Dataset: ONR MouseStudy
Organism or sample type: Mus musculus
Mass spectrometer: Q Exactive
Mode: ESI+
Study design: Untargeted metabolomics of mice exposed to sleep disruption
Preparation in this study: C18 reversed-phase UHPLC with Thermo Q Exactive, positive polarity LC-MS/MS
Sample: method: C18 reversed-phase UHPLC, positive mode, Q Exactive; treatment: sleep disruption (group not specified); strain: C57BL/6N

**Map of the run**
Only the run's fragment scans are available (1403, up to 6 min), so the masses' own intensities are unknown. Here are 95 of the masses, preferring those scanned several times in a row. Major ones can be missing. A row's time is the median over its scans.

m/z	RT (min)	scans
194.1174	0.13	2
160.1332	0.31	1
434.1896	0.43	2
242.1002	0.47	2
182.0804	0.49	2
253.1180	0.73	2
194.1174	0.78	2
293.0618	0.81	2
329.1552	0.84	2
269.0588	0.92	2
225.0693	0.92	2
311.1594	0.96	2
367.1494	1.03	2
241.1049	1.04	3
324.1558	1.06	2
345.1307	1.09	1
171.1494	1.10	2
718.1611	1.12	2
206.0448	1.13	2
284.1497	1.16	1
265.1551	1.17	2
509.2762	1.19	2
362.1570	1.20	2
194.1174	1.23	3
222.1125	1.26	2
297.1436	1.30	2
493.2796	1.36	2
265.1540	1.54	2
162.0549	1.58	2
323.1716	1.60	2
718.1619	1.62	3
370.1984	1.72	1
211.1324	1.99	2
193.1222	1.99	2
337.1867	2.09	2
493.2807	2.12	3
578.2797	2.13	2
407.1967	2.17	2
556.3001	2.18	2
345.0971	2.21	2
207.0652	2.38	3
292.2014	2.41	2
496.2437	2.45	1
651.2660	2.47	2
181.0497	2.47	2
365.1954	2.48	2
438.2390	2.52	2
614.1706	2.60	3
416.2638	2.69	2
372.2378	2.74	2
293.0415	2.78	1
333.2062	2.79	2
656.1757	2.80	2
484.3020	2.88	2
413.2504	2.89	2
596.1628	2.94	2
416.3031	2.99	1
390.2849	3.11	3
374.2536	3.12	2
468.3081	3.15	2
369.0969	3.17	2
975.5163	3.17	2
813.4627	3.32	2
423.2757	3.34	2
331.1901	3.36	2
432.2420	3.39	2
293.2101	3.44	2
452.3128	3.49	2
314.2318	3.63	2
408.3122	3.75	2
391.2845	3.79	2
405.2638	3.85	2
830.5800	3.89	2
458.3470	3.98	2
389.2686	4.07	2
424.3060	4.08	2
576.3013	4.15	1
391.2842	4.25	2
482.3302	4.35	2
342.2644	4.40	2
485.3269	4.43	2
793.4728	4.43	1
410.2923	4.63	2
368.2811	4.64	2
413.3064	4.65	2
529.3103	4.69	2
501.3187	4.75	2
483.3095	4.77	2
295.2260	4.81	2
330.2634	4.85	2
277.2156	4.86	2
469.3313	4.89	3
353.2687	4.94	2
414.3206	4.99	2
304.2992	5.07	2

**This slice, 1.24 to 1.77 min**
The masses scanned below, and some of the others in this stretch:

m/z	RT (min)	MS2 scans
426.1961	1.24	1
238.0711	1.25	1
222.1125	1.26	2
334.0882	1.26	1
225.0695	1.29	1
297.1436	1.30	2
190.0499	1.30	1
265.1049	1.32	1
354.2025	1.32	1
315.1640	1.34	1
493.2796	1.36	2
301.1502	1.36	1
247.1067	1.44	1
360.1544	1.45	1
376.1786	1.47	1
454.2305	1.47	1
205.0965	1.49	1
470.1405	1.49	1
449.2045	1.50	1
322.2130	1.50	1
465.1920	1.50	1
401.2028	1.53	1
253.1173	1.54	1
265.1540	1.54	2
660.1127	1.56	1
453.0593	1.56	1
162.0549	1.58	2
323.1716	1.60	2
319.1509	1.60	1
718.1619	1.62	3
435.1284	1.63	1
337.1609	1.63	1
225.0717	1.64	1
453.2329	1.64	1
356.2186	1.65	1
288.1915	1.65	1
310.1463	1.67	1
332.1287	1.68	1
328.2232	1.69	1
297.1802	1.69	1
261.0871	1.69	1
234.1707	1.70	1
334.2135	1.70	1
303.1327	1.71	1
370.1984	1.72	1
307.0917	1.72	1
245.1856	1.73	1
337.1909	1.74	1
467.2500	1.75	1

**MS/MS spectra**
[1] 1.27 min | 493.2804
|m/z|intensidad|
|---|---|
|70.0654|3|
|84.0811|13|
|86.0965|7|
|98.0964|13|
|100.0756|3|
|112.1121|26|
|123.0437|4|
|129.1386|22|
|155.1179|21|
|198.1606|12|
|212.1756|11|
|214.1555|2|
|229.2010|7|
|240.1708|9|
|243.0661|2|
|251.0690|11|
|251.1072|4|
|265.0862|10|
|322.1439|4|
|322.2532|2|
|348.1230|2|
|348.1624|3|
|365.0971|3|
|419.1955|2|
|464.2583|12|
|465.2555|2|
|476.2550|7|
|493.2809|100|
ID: [M+H]+ of C28H36N4O4; a weak lead is O=C1C2c3cc(ccc3OC2c2ccc(O)cc2)C2CC(O)=NCCCN1CCCCNCCCN2 or something close to it. Estimated probability 0.52.
Candidates for C28H36N4O4 [M+H]+, with the chance of each: O=C1C2c3cc(ccc3OC2c2ccc(O)cc2)C2CC(O)=NCCCN1CCCCNCCCN2: 42%; O=C1CC2NCCCNCCCCN(CCCN1)C(=O)C1c3c(cccc32)OC1c1ccc(O)cc1: 13%; O=C1CC2NCCCNCCCCN(CCCN1)C(=O)C=Cc1ccc(O)c(c1)Oc1ccc2cc1: 6%; something else: 39%
Annotated peaks: 70.0654 C4H8N+; 84.0811 C5H10N+; 86.0965 C5H12N+; 98.0964 C6H12N+; 100.0756 C5H10NO+; 112.1121 C7H14N+; 123.0437 C7H7O2+; 129.1386 C7H17N2+; 155.1179 C8H15N2O+; 198.1606 C10H20N3O+; 212.1756 C11H22N3O+; 214.1555 C10H20N3O2+; 229.2010 C11H25N4O+; 240.1708 C12H22N3O2+; 251.1072 C17H15O2+; 265.0862 C17H13O3+; 322.1439 C20H20NO3+; 322.2532 C23H32N+; 348.1230 C21H18NO4+; 348.1624 C25H20N2+•; 419.1955 C25H27N2O4+ loss of C3H10N2; 476.2550 C28H34N3O4+ loss of NH3; 493.2809 precursor

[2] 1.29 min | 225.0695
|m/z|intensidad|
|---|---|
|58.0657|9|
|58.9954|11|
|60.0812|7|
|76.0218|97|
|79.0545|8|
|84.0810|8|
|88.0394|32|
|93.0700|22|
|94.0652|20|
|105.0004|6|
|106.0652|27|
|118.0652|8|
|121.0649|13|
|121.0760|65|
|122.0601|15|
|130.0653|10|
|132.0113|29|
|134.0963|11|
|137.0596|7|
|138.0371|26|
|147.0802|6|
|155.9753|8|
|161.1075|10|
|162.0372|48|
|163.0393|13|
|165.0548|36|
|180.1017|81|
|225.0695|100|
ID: By mass alone: 161.1075 C10H13N2+, 134.0963 C9H12N+, 130.0653 C9H8N+, 121.0760 C7H9N2+, 118.0652 C8H8N+, 106.0652 C7H8N+, 94.0652 C6H8N+, 93.0700 C7H9+, 88.0394 C3H6NO2+, 84.0810 C5H10N+, 79.0545 C6H7+, 60.0812 C3H10N+, 58.0657 C3H8N+.

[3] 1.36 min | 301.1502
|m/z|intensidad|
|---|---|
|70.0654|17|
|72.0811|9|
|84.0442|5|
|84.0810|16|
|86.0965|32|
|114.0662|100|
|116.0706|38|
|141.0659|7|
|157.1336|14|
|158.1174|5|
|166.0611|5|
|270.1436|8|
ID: C12H21N4O5+; most likely C12H20N4O5 as [M+H]+. No structure assigned. Estimated probability 0.82.
Annotated peaks: 70.0654 C4H8N+; 72.0811 C4H10N+; 84.0442 C4H6NO+; 84.0810 C5H10N+; 86.0965 C5H12N+; 114.0662 C4H8N3O+; 116.0706 C5H10NO2+; 141.0659 C6H9N2O2+; 157.1336 C8H17N2O+; 158.1174 C8H16NO2+; 166.0611 C7H8N3O2+

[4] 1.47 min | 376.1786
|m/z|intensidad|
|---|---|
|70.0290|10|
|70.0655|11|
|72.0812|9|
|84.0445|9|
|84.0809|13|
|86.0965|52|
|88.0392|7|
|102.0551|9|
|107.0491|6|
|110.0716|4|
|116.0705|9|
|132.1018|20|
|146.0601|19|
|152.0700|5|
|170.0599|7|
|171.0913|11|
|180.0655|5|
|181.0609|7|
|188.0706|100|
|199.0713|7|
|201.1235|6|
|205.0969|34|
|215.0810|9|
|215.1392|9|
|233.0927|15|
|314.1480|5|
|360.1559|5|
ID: By mass alone: 171.0913 C11H11N2+, 116.0705 C5H10NO2+, 102.0551 C4H8NO2+, 88.0392 C3H6NO2+, 86.0965 C5H12N+, 84.0809 C5H10N+, 84.0445 C4H6NO+, 72.0812 C4H10N+, 70.0655 C4H8N+, 70.0290 C3H4NO+. Formula candidates: C20H27ClN3O2+, score 0.19.

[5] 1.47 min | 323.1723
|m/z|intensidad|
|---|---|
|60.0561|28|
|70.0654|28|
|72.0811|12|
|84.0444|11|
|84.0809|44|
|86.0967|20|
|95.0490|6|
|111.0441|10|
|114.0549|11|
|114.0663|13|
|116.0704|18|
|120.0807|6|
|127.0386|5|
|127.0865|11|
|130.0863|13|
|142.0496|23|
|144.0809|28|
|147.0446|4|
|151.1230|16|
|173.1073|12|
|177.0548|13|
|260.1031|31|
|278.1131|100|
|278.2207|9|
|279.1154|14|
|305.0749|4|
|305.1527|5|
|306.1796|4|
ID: By mass alone: 173.1073 C11H13N2+, 151.1230 C9H15N2+, 144.0809 C10H10N+, 142.0496 C6H8NO3+, 120.0807 C8H10N+, 116.0704 C5H10NO2+, 114.0549 C5H8NO2+, 86.0967 C5H12N+, 84.0809 C5H10N+, 84.0444 C4H6NO+, 72.0811 C4H10N+, 70.0654 C4H8N+.

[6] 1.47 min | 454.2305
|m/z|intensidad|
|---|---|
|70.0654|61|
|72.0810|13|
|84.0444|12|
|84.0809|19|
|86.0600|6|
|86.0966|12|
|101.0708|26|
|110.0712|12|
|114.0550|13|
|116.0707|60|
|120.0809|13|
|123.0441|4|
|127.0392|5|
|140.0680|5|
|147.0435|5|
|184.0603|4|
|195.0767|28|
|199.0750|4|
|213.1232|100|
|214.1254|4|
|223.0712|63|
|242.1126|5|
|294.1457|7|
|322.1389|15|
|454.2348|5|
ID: C20H32N5O7+; most likely C20H31N5O7 as [M+H]+. No structure assigned. Estimated probability 0.89. Likely class: Polypeptides.
Candidates for C20H31N5O7 [M+H]+, with the chance of each: CC(=O)NC(C)C(=O)NC(CCC(N)=O)C(=O)N1CCCC1C(=O)N1CCCC1C(=O)O (in silico): 22%; something else: 78%
Annotated peaks: 70.0654 C4H8N+; 72.0810 C4H10N+; 84.0444 C4H6NO+; 84.0809 C5H10N+; 86.0600 C4H8NO+; 86.0966 C5H12N+; 101.0708 C4H9N2O+; 110.0712 C5H8N3+; 114.0550 C5H8NO2+; 116.0707 C5H10NO2+; 120.0809 C8H10N+; 123.0441 C7H7O2+; 127.0392 C6H7O3+; 147.0435 C9H7O2+; 184.0603 C8H10NO4+; 195.0767 C9H11N2O3+; 199.0750 C13H11O2+; 213.1232 C10H17N2O3+; 223.0712 C10H11N2O4+; 242.1126 C10H16N3O4+; 294.1457 C14H20N3O4+; 322.1389 C15H20N3O5+; 454.2348 precursor

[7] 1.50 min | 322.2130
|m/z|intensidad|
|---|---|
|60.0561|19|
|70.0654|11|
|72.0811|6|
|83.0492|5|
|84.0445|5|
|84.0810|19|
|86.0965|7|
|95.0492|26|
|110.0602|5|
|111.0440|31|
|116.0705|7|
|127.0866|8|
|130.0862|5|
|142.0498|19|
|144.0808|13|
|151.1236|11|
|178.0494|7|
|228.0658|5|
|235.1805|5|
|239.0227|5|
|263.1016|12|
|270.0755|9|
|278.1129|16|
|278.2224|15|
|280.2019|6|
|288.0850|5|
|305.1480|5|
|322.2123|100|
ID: Losses from the precursor: C2H2O to 280.2019, CO2 to 278.2224. By mass alone: 151.1236 C9H15N2+, 144.0808 C10H10N+, 142.0498 C6H8NO3+, 116.0705 C5H10NO2+, 86.0965 C5H12N+, 84.0810 C5H10N+, 84.0445 C4H6NO+, 72.0811 C4H10N+, 70.0654 C4H8N+. Formula candidates: C17H28N3O3+, score 0.14.

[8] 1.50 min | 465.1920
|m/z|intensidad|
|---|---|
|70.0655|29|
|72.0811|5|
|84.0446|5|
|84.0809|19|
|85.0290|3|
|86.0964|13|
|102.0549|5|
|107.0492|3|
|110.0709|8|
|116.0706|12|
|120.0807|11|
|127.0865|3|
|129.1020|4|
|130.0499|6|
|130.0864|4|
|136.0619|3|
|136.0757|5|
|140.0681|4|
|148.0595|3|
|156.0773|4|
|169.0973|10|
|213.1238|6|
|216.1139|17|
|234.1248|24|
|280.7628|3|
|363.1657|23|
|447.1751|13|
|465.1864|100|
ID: By mass alone: 130.0499 C5H8NO3+, 120.0807 C8H10N+, 116.0706 C5H10NO2+, 110.0709 C5H8N3+, 102.0549 C4H8NO2+, 86.0964 C5H12N+, 85.0290 C4H5O2+, 84.0809 C5H10N+, 84.0446 C4H6NO+, 72.0811 C4H10N+, 70.0655 C4H8N+.

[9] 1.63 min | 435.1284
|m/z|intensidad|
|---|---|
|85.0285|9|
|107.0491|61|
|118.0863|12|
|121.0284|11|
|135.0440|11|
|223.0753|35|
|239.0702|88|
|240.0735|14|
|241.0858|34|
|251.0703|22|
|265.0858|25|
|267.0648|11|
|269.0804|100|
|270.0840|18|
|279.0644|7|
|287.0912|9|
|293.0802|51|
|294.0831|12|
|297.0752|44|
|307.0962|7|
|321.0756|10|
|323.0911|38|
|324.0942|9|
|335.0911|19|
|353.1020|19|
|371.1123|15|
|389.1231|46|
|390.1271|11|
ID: C21H23O10+; most likely C21H22O10 as [M+H]+. No structure assigned. Estimated probability 0.96.
Candidates for C21H22O10 [M+H]+, with the chance of each: O=C1c2ccc(O)c(C3OC(CO)C(O)C(O)C3O)c2OC1(O)Cc1ccc(O)cc1: 24%; something else: 76%
Annotated peaks: 85.0285 C4H5O2+; 107.0491 C7H7O+; 121.0284 C7H5O2+; 135.0440 C8H7O2+; 223.0753 C15H11O2+; 239.0702 C15H11O3+; 241.0858 C15H13O3+; 251.0703 C16H11O3+; 265.0858 C17H13O3+; 267.0648 C16H11O4+; 269.0804 C16H13O4+; 287.0912 C16H15O5+; 293.0802 C18H13O4+; 297.0752 C17H13O5+; 307.0962 C19H15O4+; 321.0756 C19H13O5+; 323.0911 C19H15O5+; 335.0911 C20H15O5+; 353.1020 C20H17O6+; 371.1123 C20H19O7+ loss of CH2O2 + H2O; 389.1231 C20H21O8+ loss of CH2O2

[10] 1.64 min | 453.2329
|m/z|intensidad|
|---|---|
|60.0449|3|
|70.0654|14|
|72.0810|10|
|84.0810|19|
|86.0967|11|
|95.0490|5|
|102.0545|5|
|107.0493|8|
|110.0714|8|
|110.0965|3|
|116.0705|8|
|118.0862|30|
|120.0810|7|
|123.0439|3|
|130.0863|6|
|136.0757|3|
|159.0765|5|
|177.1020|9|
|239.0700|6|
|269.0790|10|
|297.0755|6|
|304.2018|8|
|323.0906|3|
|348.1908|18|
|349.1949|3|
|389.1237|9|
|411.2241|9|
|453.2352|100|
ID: Losses from the precursor: C2H2O to 411.2241. By mass alone: 159.0765 C6H11N2O3+, 120.0810 C8H10N+, 118.0862 C5H12NO2+, 116.0705 C5H10NO2+, 110.0965 C7H12N+, 102.0545 C4H8NO2+, 86.0967 C5H12N+, 84.0810 C5H10N+, 72.0810 C4H10N+, 70.0654 C4H8N+, 60.0449 C2H6NO+.

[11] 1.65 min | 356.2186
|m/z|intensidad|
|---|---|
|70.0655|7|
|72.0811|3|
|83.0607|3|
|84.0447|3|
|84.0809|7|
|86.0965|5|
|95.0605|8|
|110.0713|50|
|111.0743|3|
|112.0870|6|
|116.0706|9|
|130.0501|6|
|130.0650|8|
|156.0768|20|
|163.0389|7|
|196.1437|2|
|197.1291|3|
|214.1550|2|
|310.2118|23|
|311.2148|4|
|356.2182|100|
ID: C17H30N3O5+; most likely C17H29N3O5 as [M+H]+. No structure assigned. Estimated probability 0.83.
Annotated peaks: 70.0655 C4H8N+; 72.0811 C4H10N+; 83.0607 C4H7N2+; 84.0447 C4H6NO+; 84.0809 C5H10N+; 86.0965 C5H12N+; 95.0605 C5H7N2+; 110.0713 C5H8N3+; 112.0870 C5H10N3+; 116.0706 C5H10NO2+; 130.0501 C5H8NO3+; 130.0650 C9H8N+; 156.0768 C6H10N3O2+; 163.0389 C9H7O3+; 196.1437 C10H18N3O+; 197.1291 C10H17N2O2+; 214.1550 C10H20N3O2+; 310.2118 C16H28N3O3+ loss of CH2O2; 356.2182 precursor

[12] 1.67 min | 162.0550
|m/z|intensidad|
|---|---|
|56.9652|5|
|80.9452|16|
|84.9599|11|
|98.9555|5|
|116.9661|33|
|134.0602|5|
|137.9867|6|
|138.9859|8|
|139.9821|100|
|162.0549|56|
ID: Best ion formula, uncertain: C9H8NO2+. May be an in-source fragment. Some main peaks are unassigned, so the spectrum may be mixed.

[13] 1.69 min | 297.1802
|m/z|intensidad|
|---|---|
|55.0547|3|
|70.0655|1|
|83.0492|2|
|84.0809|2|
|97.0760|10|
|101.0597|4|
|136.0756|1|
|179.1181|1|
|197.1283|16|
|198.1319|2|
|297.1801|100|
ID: Best ion formula, uncertain: C15H25N2O4+. Estimated probability 0.81.
Annotated peaks: 55.0547 C4H7+; 70.0655 C4H8N+; 83.0492 C5H7O+; 84.0809 C5H10N+; 97.0760 C5H9N2+; 101.0597 C5H9O2+; 136.0756 C8H10NO+; 179.1181 C10H15N2O+; 197.1283 C10H17N2O2+; 297.1801 precursor

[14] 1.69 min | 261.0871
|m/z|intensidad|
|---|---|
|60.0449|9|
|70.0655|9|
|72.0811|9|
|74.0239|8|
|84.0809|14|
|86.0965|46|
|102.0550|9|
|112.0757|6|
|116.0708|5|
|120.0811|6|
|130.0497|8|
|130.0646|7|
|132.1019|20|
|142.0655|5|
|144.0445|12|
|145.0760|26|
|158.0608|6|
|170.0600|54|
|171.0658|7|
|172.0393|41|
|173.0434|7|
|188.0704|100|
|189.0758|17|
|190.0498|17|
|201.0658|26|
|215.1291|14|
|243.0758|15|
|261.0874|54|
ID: The ion is C13H13N2O4+. Estimated probability 0.94.
Annotated peaks: 60.0449 C2H6NO+; 70.0655 C4H8N+; 74.0239 C2H4NO2+; 102.0550 C4H8NO2+; 120.0811 C8H10N+; 130.0497 C5H8NO3+; 130.0646 C9H8N+; 142.0655 C10H8N+; 144.0445 C9H6NO+; 145.0760 C9H9N2+; 158.0608 C10H8NO+; 170.0600 C11H8NO+ loss of C2H5NO3; 172.0393 C10H6NO2+ loss of C3H7NO2; 188.0704 C11H10NO2+ loss of C2H3NO2; 190.0498 C10H8NO3+ loss of C3H5NO; 201.0658 C11H9N2O2+ loss of C2H4O2; 243.0758 C13H11N2O3+ loss of H2O; 261.0874 precursor

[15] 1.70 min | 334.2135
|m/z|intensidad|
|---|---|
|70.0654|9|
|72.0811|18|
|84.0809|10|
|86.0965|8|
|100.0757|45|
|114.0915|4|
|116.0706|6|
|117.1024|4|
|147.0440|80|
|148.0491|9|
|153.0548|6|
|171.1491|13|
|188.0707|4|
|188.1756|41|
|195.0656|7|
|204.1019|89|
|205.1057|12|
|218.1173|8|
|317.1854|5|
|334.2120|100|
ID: C18H28N3O3+; most likely C18H27N3O3 as [M+H]+. No structure assigned. Estimated probability 0.95. Likely class: Cinnamic acids and derivatives.
Candidates for C18H27N3O3 [M+H]+, with the chance of each: CC(=O)NCCCNCCCCNC(=O)C=Cc1ccc(O)cc1 (in silico): 19%; something else: 81%
Annotated peaks: 70.0654 C4H8N+; 72.0811 C4H10N+; 84.0809 C5H10N+; 86.0965 C5H12N+; 100.0757 C5H10NO+; 114.0915 C6H12NO+; 116.0706 C5H10NO2+; 117.1024 C5H13N2O+; 147.0440 C9H7O2+; 153.0548 C8H9O3+; 171.1491 C9H19N2O+; 188.0707 C11H10NO2+; 188.1756 C9H22N3O+; 204.1019 C12H14NO2+; 218.1173 C13H16NO2+; 317.1854 C18H25N2O3+ loss of NH3; 334.2120 precursor

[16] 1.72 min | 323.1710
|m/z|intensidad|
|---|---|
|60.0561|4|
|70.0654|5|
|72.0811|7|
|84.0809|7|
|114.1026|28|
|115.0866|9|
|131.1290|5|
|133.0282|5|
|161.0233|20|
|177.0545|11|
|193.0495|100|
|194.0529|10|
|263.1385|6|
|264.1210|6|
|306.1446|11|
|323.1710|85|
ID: C15H23N4O4+; most likely C15H22N4O4 as [M+H]+. No structure assigned. Estimated probability 0.98.
Annotated peaks: 70.0654 C4H8N+; 72.0811 C4H10N+; 84.0809 C5H10N+; 114.1026 C5H12N3+; 115.0866 C5H11N2O+; 131.1290 C5H15N4+; 133.0282 C8H5O2+; 161.0233 C9H5O3+; 177.0545 C10H9O3+; 193.0495 C10H9O4+; 263.1385 C14H19N2O3+ loss of CH4N2O; 306.1446 C15H20N3O4+ loss of NH3; 323.1710 precursor

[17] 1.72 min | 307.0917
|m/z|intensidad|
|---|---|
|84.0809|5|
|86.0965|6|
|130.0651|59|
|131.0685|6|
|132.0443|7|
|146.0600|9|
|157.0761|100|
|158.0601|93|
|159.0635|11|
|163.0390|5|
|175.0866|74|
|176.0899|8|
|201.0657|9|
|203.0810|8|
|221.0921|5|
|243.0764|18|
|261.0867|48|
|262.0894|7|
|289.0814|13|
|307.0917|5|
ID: C14H15N2O6+; most likely C14H14N2O6 as [M+H]+. No structure assigned. Estimated probability 0.97.
Annotated peaks: 84.0809 C5H10N+; 130.0651 C9H8N+; 132.0443 C8H6NO+; 146.0600 C9H8NO+; 157.0761 C10H9N2+; 158.0601 C10H8NO+; 163.0390 C9H7O3+; 175.0866 C10H11N2O+; 201.0657 C11H9N2O2+; 203.0810 C11H11N2O2+; 221.0921 C11H13N2O3+ loss of C3H2O3; 243.0764 C13H11N2O3+ loss of CH2O2 + H2O; 261.0867 C13H13N2O4+ loss of CH2O2; 289.0814 C14H13N2O5+ loss of H2O; 307.0917 precursor

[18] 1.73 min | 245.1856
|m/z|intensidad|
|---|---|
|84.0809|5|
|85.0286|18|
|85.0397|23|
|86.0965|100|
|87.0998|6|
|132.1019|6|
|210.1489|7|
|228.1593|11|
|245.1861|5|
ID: C12H25N2O3+; most likely C12H24N2O3 as [M+H]+. No structure assigned. Estimated probability 0.95.
Candidates for C12H24N2O3 [M+H]+, with the chance of each: H-Leu-Ile-OH, CCC(C)C(NC(=O)C(N)CC(C)C)C(=O)O: 7%; Leucylleucine, CC(C)CC(N)C(=O)NC(CC(C)C)C(=O)O: 5%; something else: 88%
Annotated peaks: 84.0809 C5H10N+; 85.0286 C4H5O2+; 85.0397 C3H5N2O+; 86.0965 C5H12N+; 132.1019 C6H14NO2+; 210.1489 C12H20NO2+ loss of H2O + NH3; 228.1593 C12H22NO3+ loss of NH3; 245.1861 precursor

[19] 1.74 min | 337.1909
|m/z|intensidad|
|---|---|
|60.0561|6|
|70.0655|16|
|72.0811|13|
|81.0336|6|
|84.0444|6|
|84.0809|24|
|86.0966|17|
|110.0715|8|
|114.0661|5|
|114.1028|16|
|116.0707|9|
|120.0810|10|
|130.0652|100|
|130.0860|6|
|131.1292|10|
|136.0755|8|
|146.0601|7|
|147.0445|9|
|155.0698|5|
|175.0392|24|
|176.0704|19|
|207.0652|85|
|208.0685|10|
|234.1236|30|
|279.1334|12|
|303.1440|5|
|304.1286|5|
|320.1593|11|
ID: By mass alone: 131.1292 C5H15N4+, 130.0652 C9H8N+, 120.0810 C8H10N+, 116.0707 C5H10NO2+, 86.0966 C5H12N+, 84.0809 C5H10N+, 84.0444 C4H6NO+, 72.0811 C4H10N+, 70.0655 C4H8N+.

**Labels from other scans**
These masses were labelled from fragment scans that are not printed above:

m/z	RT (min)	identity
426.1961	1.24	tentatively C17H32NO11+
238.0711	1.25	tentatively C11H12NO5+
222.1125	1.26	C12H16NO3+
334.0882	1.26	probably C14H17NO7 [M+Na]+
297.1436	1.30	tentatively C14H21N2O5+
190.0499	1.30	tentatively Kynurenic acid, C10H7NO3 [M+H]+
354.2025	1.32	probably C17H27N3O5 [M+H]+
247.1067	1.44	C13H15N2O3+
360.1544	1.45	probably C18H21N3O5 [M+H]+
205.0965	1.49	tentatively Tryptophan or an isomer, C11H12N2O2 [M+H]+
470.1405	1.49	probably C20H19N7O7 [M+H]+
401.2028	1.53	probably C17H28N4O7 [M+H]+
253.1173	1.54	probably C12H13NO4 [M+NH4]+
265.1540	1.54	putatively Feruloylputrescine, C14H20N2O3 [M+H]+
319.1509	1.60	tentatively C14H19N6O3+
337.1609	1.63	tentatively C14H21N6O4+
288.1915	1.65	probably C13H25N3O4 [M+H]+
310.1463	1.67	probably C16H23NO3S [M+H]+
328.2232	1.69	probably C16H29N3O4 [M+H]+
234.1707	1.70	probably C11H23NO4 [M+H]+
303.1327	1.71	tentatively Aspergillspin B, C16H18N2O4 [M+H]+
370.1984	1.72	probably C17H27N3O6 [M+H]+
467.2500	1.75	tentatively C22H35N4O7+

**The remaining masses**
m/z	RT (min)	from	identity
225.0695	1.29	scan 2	unknown
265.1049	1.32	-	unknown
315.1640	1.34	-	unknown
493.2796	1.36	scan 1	tentatively O=C1C2c3cc(ccc3OC2c2ccc(O)cc2)C2CC(O)=NCCCN1CCCCNCCCN2 or an isomer, C28H36N4O4 [M+H]+
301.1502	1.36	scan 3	probably C12H20N4O5 [M+H]+
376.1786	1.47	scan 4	unknown
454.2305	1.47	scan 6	probably C20H31N5O7 [M+H]+
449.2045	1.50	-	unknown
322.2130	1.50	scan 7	unknown
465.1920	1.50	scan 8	unknown
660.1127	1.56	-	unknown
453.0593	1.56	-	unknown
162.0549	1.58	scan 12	tentatively C9H8NO2+ (the spectrum may be mixed)
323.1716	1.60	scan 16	probably C15H22N4O4 [M+H]+
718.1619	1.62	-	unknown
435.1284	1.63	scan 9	probably C21H22O10 [M+H]+
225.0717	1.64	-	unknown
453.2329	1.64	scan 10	unknown
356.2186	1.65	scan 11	probably C17H29N3O5 [M+H]+
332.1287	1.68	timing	probably [M+Na]+ of the molecule that gives 310.1463 (C16H23NO3S)
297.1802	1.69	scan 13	tentatively C15H25N2O4+
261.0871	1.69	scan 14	C13H13N2O4+
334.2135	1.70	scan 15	probably C18H27N3O3 [M+H]+
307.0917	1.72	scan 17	probably C14H14N2O6 [M+H]+
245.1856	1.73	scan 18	probably C12H24N2O3 [M+H]+
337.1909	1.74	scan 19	unknown

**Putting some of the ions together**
- At 1.67 min, 2 masses probably come from one molecule, C16H23NO3S: 310.1463 [M+H]+ and 332.1287 [M+Na]+.